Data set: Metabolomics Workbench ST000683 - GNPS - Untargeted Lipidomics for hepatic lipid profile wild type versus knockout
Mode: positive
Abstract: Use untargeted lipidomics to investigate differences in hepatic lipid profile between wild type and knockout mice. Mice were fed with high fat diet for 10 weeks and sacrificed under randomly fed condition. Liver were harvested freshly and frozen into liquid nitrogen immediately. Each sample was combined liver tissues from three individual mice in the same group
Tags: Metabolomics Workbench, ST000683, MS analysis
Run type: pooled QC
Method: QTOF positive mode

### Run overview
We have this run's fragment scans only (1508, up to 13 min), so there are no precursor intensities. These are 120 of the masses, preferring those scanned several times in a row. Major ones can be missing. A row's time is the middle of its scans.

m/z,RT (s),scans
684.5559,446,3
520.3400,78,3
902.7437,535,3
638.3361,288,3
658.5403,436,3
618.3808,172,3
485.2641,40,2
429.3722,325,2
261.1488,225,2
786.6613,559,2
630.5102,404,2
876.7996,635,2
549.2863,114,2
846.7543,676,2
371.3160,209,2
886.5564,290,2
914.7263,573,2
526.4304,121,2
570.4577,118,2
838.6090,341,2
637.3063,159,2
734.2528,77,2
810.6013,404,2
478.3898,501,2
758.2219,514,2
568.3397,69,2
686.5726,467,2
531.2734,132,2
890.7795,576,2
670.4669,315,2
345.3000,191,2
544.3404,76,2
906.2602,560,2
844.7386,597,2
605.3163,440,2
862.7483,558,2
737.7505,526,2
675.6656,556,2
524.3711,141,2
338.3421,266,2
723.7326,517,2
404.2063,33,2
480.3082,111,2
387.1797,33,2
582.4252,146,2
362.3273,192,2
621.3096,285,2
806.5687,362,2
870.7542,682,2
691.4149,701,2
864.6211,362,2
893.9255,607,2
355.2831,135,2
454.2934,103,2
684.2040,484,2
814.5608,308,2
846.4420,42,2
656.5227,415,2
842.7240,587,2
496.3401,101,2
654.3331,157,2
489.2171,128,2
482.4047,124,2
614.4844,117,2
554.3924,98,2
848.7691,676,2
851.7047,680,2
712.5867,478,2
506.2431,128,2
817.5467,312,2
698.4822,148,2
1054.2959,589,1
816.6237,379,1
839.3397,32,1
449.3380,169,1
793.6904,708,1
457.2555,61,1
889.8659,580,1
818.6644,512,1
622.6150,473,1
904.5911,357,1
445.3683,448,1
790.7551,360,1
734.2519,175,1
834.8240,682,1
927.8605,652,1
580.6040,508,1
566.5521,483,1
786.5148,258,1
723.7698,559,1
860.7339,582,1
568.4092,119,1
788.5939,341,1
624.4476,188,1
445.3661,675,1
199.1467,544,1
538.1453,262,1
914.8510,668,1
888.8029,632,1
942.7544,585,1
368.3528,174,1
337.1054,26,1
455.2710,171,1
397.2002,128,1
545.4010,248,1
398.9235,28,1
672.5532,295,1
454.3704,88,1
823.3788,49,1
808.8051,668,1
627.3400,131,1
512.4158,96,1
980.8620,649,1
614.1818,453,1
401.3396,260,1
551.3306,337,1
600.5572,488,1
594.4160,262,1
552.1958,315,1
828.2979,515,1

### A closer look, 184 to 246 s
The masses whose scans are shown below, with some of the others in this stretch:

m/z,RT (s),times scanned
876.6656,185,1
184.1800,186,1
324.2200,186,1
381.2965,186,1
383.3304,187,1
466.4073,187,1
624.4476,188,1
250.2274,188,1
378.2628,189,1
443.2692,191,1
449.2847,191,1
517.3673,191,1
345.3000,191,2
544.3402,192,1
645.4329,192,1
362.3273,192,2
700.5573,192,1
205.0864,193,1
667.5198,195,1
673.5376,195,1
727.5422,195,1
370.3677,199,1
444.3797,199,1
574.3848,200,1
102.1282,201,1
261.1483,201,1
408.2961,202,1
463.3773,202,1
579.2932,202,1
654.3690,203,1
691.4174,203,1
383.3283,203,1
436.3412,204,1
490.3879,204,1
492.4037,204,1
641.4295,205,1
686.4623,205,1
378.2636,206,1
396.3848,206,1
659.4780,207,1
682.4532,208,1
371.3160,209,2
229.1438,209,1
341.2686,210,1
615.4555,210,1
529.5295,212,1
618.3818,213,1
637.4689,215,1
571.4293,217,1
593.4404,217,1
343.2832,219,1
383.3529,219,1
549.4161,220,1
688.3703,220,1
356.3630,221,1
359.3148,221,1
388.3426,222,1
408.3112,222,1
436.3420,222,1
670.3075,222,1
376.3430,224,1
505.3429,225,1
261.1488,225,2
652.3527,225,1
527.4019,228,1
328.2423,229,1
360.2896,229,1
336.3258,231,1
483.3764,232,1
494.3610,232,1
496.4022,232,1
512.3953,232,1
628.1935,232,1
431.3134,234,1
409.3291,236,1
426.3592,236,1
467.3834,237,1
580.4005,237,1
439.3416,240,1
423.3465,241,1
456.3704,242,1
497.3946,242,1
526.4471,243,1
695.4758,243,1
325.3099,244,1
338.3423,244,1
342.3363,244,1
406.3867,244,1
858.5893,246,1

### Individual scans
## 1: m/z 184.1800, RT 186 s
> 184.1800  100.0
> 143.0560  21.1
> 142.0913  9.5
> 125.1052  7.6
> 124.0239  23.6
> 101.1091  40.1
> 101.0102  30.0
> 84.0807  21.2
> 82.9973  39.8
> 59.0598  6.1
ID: Best ion formula, uncertain: C10H22N3+. This ion alone may not settle the call.

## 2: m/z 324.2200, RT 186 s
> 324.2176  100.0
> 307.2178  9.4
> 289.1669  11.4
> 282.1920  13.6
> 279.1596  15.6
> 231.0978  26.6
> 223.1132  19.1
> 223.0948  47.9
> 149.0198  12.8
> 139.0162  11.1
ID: Formula: undetermined. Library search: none.

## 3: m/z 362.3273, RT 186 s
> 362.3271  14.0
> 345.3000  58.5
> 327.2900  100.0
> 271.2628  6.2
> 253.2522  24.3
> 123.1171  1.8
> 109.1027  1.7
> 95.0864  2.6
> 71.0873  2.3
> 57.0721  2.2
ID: Probably MG 17:0, C20H40O4, as [M+NH4]+. (p = 0.83).
Peaks: 253.2522 C17H33O+; 271.2628 C17H35O2+ (loss of C3H9NO2); 327.2900 C20H39O3+ (loss of H2O + NH3); 345.3000 C20H41O4+ (loss of NH3); 362.3271 precursor

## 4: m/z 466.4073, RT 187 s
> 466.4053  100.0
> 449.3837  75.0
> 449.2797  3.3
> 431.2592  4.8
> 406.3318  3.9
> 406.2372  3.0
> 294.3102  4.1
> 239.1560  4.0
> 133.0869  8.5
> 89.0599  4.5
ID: Low-mass fragments fit 133.0869 C6H13O3+, 89.0599 C4H9O2+. Formula: undetermined. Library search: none.

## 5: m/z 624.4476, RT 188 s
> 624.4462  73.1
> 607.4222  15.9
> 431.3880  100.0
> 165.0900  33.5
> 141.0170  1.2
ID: C35H62NO8+; most likely C35H58O8 as [M+NH4]+. No structure assigned. (p = 1.00).
Candidates for C35H58O8 [M+NH4]+, with the chance of each: Cc1c(C)c2c(c(C)c1OC1OC(C(=O)O)C(O)C(O)C1O)CCC(C)(CCCC(C)CCCC(C)CCCC(C)C)O2 (in silico) (23%); something else (77%)
Peaks: 165.0900 C10H13O2+; 431.3880 C29H51O2+; 607.4222 C35H59O8+ (loss of NH3); 624.4462 precursor

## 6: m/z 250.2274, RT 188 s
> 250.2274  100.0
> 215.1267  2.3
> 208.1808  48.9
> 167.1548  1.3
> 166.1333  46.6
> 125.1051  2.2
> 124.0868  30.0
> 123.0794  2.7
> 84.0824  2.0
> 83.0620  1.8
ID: C15H28N3+; most likely C15H27N3 as [M+H]+. No structure assigned. (p = 0.87).
Peaks: 124.0868 C6H10N3+; 166.1333 C9H16N3+ (loss of C6H12); 208.1808 C12H22N3+ (loss of C3H6); 250.2274 precursor

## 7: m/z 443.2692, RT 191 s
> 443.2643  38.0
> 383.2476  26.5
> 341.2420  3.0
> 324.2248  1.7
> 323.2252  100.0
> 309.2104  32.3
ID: Mass differences fit C2H4O2 to 383.2476. Ranked ion formulas (unconfirmed): C21H39N4O4S+, score 0.09. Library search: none.

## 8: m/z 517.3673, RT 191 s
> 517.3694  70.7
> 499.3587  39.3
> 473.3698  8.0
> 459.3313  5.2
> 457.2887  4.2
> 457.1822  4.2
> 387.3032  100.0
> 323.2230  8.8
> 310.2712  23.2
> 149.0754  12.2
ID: C27H53N2O5S+; most likely C27H52N2O5S as [M+H]+. No structure assigned. (p = 0.92).
Candidates for C27H52N2O5S [M+H]+, with the chance of each: CCCCCCCCCCCCCCCC(=O)SCCNC(=O)CCNC(=O)C(O)C(C)(C)CO (in silico) (17%); something else (83%)
Peaks: 149.0754 C5H13N2OS+; 499.3587 C27H51N2O4S+ (loss of H2O); 517.3694 precursor

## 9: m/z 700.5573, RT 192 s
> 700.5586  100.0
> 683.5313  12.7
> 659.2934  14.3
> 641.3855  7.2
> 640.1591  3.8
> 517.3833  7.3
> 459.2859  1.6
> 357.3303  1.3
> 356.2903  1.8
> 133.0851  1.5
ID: Best ion formula, uncertain: C36H78NO11+. This scan alone may not settle the call.

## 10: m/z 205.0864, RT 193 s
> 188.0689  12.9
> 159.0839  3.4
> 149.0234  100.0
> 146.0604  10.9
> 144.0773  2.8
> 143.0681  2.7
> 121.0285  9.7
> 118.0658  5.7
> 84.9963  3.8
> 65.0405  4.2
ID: Mass differences fit C4H8 to 149.0234. Ranked ion formulas (unconfirmed): C12H13O3+, score 0.94. If C12H13O3+: assigned ions: 149.0234 C8H5O3+, 121.0285 C7H5O2+. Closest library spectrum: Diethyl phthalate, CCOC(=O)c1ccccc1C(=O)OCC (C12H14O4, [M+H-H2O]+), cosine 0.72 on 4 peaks; too weak to name it.

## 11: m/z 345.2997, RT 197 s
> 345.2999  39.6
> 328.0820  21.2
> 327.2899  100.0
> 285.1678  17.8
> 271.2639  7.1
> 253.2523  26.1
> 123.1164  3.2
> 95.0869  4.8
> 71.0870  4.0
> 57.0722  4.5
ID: Comes out with scan 3, and together they fit one molecule, C20H40O4, as [M+NH4]+ there and [M+H]+ here. A weak lead: MG 17:0, C20H40O4, [M+H]+. (p = 0.61).
Peaks: 253.2523 C17H33O+ (loss of C3H8O3); 271.2639 C17H35O2+ (loss of C3H6O2); 327.2899 C20H39O3+ (loss of H2O); 345.2999 precursor

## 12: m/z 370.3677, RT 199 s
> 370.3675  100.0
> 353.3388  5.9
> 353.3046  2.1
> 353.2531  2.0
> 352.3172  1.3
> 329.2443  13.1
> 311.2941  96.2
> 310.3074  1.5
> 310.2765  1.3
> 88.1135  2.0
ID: The ion is C23H48NO2+. This scan alone may not settle the call. (p = 0.93).
Peaks: 311.2941 C20H39O2+ (loss of C3H9N); 370.3675 precursor

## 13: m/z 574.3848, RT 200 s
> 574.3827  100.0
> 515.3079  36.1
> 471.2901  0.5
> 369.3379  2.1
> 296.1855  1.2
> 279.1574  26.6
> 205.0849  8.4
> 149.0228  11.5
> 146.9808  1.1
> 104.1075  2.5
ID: C28H58NNaO7P+; most likely C28H58NO7P as [M+Na]+. No structure assigned. (p = 0.77). Class: Glycerophospholipids.
Peaks: 104.1075 C5H14NO+; 149.0228 C8H5O3+; 369.3379 C23H45O3+; 515.3079 C25H49NaO7P+ (loss of C3H9N); 574.3827 precursor

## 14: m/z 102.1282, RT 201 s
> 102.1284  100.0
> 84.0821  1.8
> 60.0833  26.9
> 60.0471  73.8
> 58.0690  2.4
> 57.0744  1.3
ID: Best ion formula, uncertain: C6H16N+.

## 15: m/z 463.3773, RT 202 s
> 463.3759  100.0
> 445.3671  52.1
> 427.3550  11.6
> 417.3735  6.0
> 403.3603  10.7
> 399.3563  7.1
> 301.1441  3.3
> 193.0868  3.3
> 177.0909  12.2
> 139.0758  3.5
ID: C29H51O4+; most likely C29H50O4 as [M+H]+. No structure assigned. (p = 0.85).
Candidates for C29H50O4 [M+H]+, with the chance of each: CC1=C(C)C(=O)C2(CCC(C)(O)CCCC(C)CCCC(C)CCCC(C)C)OC2(C)C1=O (12%); Alpha-Tocospiro A, CC(=O)C1(O)C(C)=C(C)C(=O)C12CCC(C)(CCCC(C)CCCC(C)CCCC(C)C)O2 (11%); CC1=C(CCC(C)(O)CCCC(C)CCCC(C)CCCC(C)C)C(=O)C2(C)OC2(C)C1=O (11%); CC(=O)C12OC(C)(CCCC(C)CCCC(C)CCCC(C)C)CCC1(O)C(=O)C(C)=C2C (5%); CC1=C2CCC(C)(CCCC(C)CCCC(C)CCCC(C)C)OC23OC3(C)C(C)(O)C1=O (3%); something else (58%)
Peaks: 139.0758 C8H11O2+; 177.0909 C11H13O2+; 193.0868 C11H13O3+; 417.3735 C28H49O2+ (loss of CH2O2); 427.3550 C29H47O2+ (loss of 2 H2O); 445.3671 C29H49O3+ (loss of H2O); 463.3759 precursor

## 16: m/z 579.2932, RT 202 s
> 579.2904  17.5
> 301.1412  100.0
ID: The ion is C32H44NaO8+. This scan alone may not settle the call. (p = 0.91).
Peaks: 301.1412 C16H22NaO4+; 579.2904 precursor

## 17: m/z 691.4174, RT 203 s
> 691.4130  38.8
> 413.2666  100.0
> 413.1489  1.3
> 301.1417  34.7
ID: The ion is C40H60NaO8+. This scan alone may not settle the call. (p = 0.92)

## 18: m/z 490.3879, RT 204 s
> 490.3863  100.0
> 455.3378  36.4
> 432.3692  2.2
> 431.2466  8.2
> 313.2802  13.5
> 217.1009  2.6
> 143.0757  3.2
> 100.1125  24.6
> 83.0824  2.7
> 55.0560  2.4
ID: Best ion formula, uncertain: C30H52NO4+. This scan alone may not settle the call.

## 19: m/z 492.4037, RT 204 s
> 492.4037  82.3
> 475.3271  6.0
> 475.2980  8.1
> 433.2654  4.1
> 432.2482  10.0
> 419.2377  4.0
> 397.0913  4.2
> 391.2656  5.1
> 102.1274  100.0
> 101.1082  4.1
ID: Best ion formula, uncertain: C30H54NO4+. This scan alone may not settle the call. (p = 0.80)

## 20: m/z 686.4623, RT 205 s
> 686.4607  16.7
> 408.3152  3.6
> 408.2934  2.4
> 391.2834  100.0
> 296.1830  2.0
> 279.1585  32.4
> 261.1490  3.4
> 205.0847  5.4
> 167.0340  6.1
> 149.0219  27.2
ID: Best ion formula, uncertain: C40H64NO8+. This ion alone may not settle the call. (p = 0.80).
Peaks: 167.0340 C8H7O4+; 205.0847 C12H13O3+; 279.1585 C16H23O4+; 391.2834 C24H39O4+; 686.4607 precursor

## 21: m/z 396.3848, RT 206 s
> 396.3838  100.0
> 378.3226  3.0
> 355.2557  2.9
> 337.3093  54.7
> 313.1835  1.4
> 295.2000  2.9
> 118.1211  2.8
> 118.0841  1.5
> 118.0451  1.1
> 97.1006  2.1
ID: Ranked ion formulas (unconfirmed): C25H50NO2+, score 0.64. If right, neutral C25H49NO2, [M+H]+. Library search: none.

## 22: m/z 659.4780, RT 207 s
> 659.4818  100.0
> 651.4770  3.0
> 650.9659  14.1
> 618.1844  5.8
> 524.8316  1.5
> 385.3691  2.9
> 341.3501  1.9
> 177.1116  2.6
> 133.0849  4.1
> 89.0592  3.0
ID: Low-mass fragments fit 89.0592 C4H9O2+. Possible markers: 89.0592 (polyethylene glycol unit). Formula: undetermined. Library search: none.

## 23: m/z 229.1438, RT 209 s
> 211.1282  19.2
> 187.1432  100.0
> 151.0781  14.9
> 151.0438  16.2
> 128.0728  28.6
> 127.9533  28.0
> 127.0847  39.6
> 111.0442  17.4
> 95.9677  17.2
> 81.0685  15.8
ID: Best ion formula, uncertain: C12H21O4+. The call may need more than this one scan.

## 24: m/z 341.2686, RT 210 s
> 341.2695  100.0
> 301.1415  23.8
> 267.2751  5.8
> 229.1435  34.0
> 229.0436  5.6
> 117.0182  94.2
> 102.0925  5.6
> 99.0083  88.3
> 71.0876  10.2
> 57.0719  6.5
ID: Ranked ion formulas (unconfirmed): C20H37O4+, score 0.59. If right, neutral C20H36O4, [M+H]+. If C20H37O4+: fragment formulas: 229.1435 C12H21O4+, 117.0182 C4H5O4+, 99.0083 C4H3O3+. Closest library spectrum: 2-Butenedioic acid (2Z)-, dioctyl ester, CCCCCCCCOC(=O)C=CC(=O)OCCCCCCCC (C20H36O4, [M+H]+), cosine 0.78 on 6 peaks; too weak to name it.

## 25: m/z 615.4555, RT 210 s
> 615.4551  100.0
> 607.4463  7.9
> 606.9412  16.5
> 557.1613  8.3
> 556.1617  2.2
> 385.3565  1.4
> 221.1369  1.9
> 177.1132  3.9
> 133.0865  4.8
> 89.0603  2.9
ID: Low-mass fragments fit 133.0865 C6H13O3+, 89.0603 C4H9O2+. Possible markers: 133.0865 (polyethylene glycol unit), 89.0603 (polyethylene glycol unit). Formula: undetermined. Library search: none.

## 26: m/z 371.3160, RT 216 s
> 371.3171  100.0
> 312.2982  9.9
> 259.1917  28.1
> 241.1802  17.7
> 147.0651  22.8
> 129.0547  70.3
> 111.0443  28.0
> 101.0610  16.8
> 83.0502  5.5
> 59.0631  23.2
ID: [M+H]+ of C22H42O4; best candidate, uncertain: Di(2-ethylhexyl) adipate, CCCCC(CC)COC(=O)CCCCC(=O)OCC(CC)CCCC. (p = 0.56). Class: Fatty Acyls.
Candidates for C22H42O4 [M+H]+, with the chance of each: Di(2-ethylhexyl) adipate, CCCCC(CC)COC(=O)CCCCC(=O)OCC(CC)CCCC (56%); Dioctyl adipate, CCCCCCCCOC(=O)CCCCC(=O)OCCCCCCCC (12%); bis(6-methylheptyl) hexanedioate, CC(C)CCCCCOC(=O)CCCCC(=O)OCCCCCC(C)C (4%); something else (28%)
Peaks: 83.0502 C5H7O+; 111.0443 C6H7O2+; 129.0547 C6H9O3+; 147.0651 C6H11O4+; 241.1802 C14H25O3+; 259.1917 C14H27O4+; 371.3171 precursor

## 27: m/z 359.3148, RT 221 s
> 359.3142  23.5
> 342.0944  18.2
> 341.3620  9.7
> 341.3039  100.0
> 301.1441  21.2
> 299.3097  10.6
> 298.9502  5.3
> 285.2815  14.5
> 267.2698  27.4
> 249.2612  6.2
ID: A weak lead: MG 18:0, C21H42O4, [M+H]+. This scan alone may not settle the call. (p = 0.67).
Peaks: 267.2698 C18H35O+ (loss of C3H8O3); 341.3039 C21H41O3+ (loss of H2O); 359.3142 precursor

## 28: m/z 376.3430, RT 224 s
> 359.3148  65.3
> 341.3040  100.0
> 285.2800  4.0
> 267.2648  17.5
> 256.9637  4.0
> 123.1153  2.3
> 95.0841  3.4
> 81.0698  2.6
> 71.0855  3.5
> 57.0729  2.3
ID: Appears at about the same time as scan 27, and the two masses fit one molecule, C21H42O4, as [M+H]+ there and [M+NH4]+ here. That would make the ion C21H46NO4+.
Peaks: 341.3040 C21H41O3+ (loss of H2O + NH3); 359.3148 C21H43O4+ (loss of NH3)

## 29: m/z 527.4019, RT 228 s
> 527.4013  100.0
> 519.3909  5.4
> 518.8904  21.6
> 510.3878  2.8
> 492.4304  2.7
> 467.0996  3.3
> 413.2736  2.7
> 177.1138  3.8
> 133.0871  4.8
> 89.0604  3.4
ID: Low-mass fragments fit 89.0604 C4H9O2+. Possible markers: 89.0604 (polyethylene glycol unit). Formula: undetermined. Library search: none.

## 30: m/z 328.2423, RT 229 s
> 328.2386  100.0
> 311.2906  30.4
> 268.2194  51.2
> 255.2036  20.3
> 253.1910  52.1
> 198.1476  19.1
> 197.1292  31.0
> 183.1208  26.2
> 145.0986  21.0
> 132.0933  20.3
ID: Formula: undetermined. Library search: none.

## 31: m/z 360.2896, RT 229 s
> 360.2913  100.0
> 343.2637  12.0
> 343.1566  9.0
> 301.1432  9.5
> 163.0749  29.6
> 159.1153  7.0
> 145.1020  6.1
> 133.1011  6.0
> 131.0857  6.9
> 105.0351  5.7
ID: Best ion formula, uncertain: C23H38NO2+. (p = 0.69).
Peaks: 131.0857 C10H11+; 133.1011 C10H13+; 145.1020 C11H13+; 163.0749 C10H11O2+; 343.2637 C23H35O2+ (loss of NH3); 360.2913 precursor

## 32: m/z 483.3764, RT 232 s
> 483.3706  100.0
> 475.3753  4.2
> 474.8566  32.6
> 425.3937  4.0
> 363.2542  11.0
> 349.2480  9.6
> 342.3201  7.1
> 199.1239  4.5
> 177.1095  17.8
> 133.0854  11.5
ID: Formula: undetermined. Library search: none.

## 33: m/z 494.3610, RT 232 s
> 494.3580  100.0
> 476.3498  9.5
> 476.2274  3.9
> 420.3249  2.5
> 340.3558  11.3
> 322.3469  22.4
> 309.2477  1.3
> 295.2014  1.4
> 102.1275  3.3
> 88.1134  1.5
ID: Probably LPE O-20:1, C25H52NO6P, as [M+H]+. (p = 0.88).
Peaks: 102.1275 C6H16N+; 295.2014 C14H32O4P+; 322.3469 C22H44N+; 340.3558 C22H46NO+; 420.3249 C22H47NO4P+ (loss of C3H6O2); 476.3498 C25H51NO5P+ (loss of H2O); 494.3580 precursor

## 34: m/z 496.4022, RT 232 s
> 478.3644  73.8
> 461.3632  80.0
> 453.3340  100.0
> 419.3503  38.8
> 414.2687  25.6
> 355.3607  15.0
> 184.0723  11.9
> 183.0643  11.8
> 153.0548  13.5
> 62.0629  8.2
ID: Mass differences fit H2O + NH3 to 461.3632. Formula: undetermined. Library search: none.

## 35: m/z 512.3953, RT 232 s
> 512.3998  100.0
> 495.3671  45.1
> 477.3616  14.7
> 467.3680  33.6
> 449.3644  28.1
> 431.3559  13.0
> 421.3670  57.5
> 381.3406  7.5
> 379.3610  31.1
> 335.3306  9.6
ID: Mass differences fit NH3 to 495.3671. Formula: undetermined. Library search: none.

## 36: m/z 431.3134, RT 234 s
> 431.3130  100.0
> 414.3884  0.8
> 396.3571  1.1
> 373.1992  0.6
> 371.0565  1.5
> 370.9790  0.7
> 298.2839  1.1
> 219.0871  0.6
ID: Best ion formula, uncertain: C25H44NaO4+. This ion alone may not settle the call.

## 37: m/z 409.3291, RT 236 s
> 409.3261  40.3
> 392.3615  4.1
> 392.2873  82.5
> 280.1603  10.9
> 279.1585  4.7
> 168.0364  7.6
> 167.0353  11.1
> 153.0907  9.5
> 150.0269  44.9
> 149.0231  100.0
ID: Best ion formula, uncertain: C25H45O4+. This ion alone may not settle the call.

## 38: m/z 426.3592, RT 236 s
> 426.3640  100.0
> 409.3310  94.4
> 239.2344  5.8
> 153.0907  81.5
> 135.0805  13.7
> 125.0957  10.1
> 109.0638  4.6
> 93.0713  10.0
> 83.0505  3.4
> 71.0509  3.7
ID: Mass differences fit NH3 to 409.3310. Ranked ion formulas (unconfirmed): C25H48NO4+, score 0.90. If C25H48NO4+: peaks explained: 409.3310 C25H45O4+, 153.0907 C9H13O2+, 135.0805 C9H11O+, 125.0957 C8H13O+, 109.0638 C7H9O+. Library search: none.

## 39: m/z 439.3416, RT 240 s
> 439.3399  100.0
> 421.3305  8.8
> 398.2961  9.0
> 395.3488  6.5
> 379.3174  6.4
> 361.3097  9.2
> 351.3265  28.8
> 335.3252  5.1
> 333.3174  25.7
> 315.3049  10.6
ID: C26H47O5+; most likely C26H46O5 as [M+H]+. No structure assigned. (p = 0.88).
Candidates for C26H46O5 [M+H]+, with the chance of each: CCCCCCCCCCCCCCCCCC=C1CC(CO)(COC(C)=O)OC1=O (46%); something else (54%)
Peaks: 315.3049 C23H39+; 333.3174 C23H41O+; 351.3265 C23H43O2+ (loss of C3H4O3); 361.3097 C24H41O2+ (loss of C2H6O3); 421.3305 C26H45O4+ (loss of H2O); 439.3399 precursor

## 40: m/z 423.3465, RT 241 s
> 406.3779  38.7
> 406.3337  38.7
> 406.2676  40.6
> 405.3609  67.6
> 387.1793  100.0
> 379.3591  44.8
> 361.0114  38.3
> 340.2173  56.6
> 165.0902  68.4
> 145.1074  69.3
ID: Mass differences fit CO2 to 379.3591. Low-mass fragments fit 145.1074 C5H13N4O+. Formula: undetermined. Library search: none.

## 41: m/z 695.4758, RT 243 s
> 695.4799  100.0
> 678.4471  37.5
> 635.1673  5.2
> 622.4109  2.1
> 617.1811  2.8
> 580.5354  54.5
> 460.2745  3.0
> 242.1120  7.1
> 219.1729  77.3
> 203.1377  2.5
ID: Best ion formula, uncertain: C40H63N4O6+. (p = 0.67).
Peaks: 242.1120 C10H16N3O4+; 678.4471 C40H60N3O6+ (loss of NH3); 695.4799 precursor

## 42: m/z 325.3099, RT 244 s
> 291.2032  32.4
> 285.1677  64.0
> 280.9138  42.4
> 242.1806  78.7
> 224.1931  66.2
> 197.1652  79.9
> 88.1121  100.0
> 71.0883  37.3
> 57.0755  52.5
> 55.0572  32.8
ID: Low-mass fragments fit 88.1121 C5H14N+. Formula: undetermined. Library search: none.

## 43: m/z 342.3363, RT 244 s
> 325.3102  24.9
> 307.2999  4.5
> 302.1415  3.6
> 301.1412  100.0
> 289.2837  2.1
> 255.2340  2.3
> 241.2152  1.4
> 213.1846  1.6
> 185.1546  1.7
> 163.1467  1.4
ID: Best ion formula, uncertain: C21H44NO2+. The call may need more than this one scan. Much of the strong signal is not assigned to this ion.

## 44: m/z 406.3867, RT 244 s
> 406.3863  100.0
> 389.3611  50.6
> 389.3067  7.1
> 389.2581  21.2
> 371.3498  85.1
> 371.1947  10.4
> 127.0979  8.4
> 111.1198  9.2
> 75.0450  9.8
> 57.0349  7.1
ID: Mass differences fit NH3 to 389.3611, H2O + NH3 to 371.3498. Low-mass fragments fit 75.0450 C3H7O2+. Formula: undetermined. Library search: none.

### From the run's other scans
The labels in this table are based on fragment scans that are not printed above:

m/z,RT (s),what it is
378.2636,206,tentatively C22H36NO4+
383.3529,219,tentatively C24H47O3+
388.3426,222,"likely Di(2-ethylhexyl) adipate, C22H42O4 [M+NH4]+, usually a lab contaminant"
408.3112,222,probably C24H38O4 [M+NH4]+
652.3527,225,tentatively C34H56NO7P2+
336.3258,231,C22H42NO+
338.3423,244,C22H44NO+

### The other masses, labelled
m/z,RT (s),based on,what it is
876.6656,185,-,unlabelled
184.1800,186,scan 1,tentatively C10H22N3+
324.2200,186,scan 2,unlabelled
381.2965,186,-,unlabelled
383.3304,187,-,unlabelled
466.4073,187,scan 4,unlabelled
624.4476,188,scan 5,probably C35H58O8 [M+NH4]+
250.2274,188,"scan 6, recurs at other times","probably C15H27N3 [M+H]+ (perhaps background, or a peak's tail)"
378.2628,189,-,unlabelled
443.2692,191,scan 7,unlabelled
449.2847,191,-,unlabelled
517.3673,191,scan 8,probably C27H52N2O5S [M+H]+
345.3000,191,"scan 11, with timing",probably [M+H]+ of the molecule that gives 362.3273 (likely MG 17:0)
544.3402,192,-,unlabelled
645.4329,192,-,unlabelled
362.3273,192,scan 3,"likely MG 17:0, C20H40O4 [M+NH4]+"
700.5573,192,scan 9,tentatively C36H78NO11+
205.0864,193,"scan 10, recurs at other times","unlabelled (perhaps background, or a peak's tail)"
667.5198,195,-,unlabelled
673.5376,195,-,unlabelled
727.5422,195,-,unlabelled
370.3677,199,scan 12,probably C23H48NO2+
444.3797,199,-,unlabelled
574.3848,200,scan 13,probably C28H58NO7P [M+Na]+
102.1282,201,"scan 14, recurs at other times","tentatively C6H16N+ (perhaps background, or a peak's tail)"
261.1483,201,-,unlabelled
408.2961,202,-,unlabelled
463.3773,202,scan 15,probably C29H50O4 [M+H]+
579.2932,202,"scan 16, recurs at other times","probably C32H44NaO8+ (perhaps background, or a peak's tail)"
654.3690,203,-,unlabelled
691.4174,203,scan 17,probably C40H60NaO8+
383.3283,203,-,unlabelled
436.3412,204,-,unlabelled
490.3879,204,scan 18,tentatively C30H52NO4+
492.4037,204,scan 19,tentatively C30H54NO4+
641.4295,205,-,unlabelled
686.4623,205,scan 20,tentatively C40H64NO8+
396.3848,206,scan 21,unlabelled
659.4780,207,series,"probably a PEG-type polymer or detergent, one of a series 44.026 Da apart in neutral mass"
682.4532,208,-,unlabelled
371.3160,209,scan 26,"tentatively Di(2-ethylhexyl) adipate, C22H42O4 [M+H]+, usually a lab contaminant"
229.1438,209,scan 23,tentatively C12H21O4+
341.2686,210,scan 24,unlabelled
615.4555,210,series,"probably a PEG-type polymer or detergent, one of a series 44.026 Da apart in neutral mass"
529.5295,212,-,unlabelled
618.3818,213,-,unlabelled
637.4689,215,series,"probably a PEG-type polymer or detergent, one of a series 44.026 Da apart in neutral mass"
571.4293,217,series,"probably a PEG-type polymer or detergent, one of a series 44.026 Da apart in neutral mass"
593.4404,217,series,"probably a PEG-type polymer or detergent, one of a series 44.026 Da apart in neutral mass"
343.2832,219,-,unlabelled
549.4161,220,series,"probably a PEG-type polymer or detergent, one of a series 44.026 Da apart in neutral mass"
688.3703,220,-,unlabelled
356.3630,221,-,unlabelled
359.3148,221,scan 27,"tentatively MG 18:0, C21H42O4 [M+H]+"
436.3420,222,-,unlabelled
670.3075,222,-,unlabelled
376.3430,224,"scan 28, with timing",probably [M+NH4]+ of the molecule that gives 359.3148 (tentatively MG 18:0)
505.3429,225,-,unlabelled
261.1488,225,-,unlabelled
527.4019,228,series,"probably a PEG-type polymer or detergent, one of a series 44.026 Da apart in neutral mass"
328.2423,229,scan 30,unlabelled
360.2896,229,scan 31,tentatively C23H38NO2+
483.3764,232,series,"probably a PEG-type polymer or detergent, one of a series 44.026 Da apart in neutral mass"
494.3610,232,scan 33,"likely LPE O-20:1, C25H52NO6P [M+H]+"
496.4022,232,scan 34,unlabelled
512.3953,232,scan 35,unlabelled
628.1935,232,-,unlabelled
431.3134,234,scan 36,tentatively C25H44NaO4+
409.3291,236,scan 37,tentatively C25H45O4+
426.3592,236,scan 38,unlabelled
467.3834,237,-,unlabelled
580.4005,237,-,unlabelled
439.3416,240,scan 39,probably C26H46O5 [M+H]+
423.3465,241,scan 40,unlabelled
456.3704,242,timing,probably [M+NH4]+ of the molecule that gives 439.3416 (C26H46O5)
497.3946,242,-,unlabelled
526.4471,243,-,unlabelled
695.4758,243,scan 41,tentatively C40H63N4O6+
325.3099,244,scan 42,unlabelled
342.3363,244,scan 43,tentatively C21H44NO2+ (the spectrum may be mixed)
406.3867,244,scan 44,unlabelled
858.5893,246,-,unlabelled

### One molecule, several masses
- At 192 s, 2 masses probably come from one molecule, likely MG 17:0 (C20H40O4): 362.3273 [M+NH4]+ and 345.3000 [M+H]+.
- At 221 s, 2 masses probably come from one molecule, tentatively MG 18:0 (C21H42O4): 359.3148 [M+H]+ and 376.3430 [M+NH4]+.
- At 240 s, 2 masses probably come from one molecule, C26H46O5: 439.3416 [M+H]+ and 456.3704 [M+NH4]+.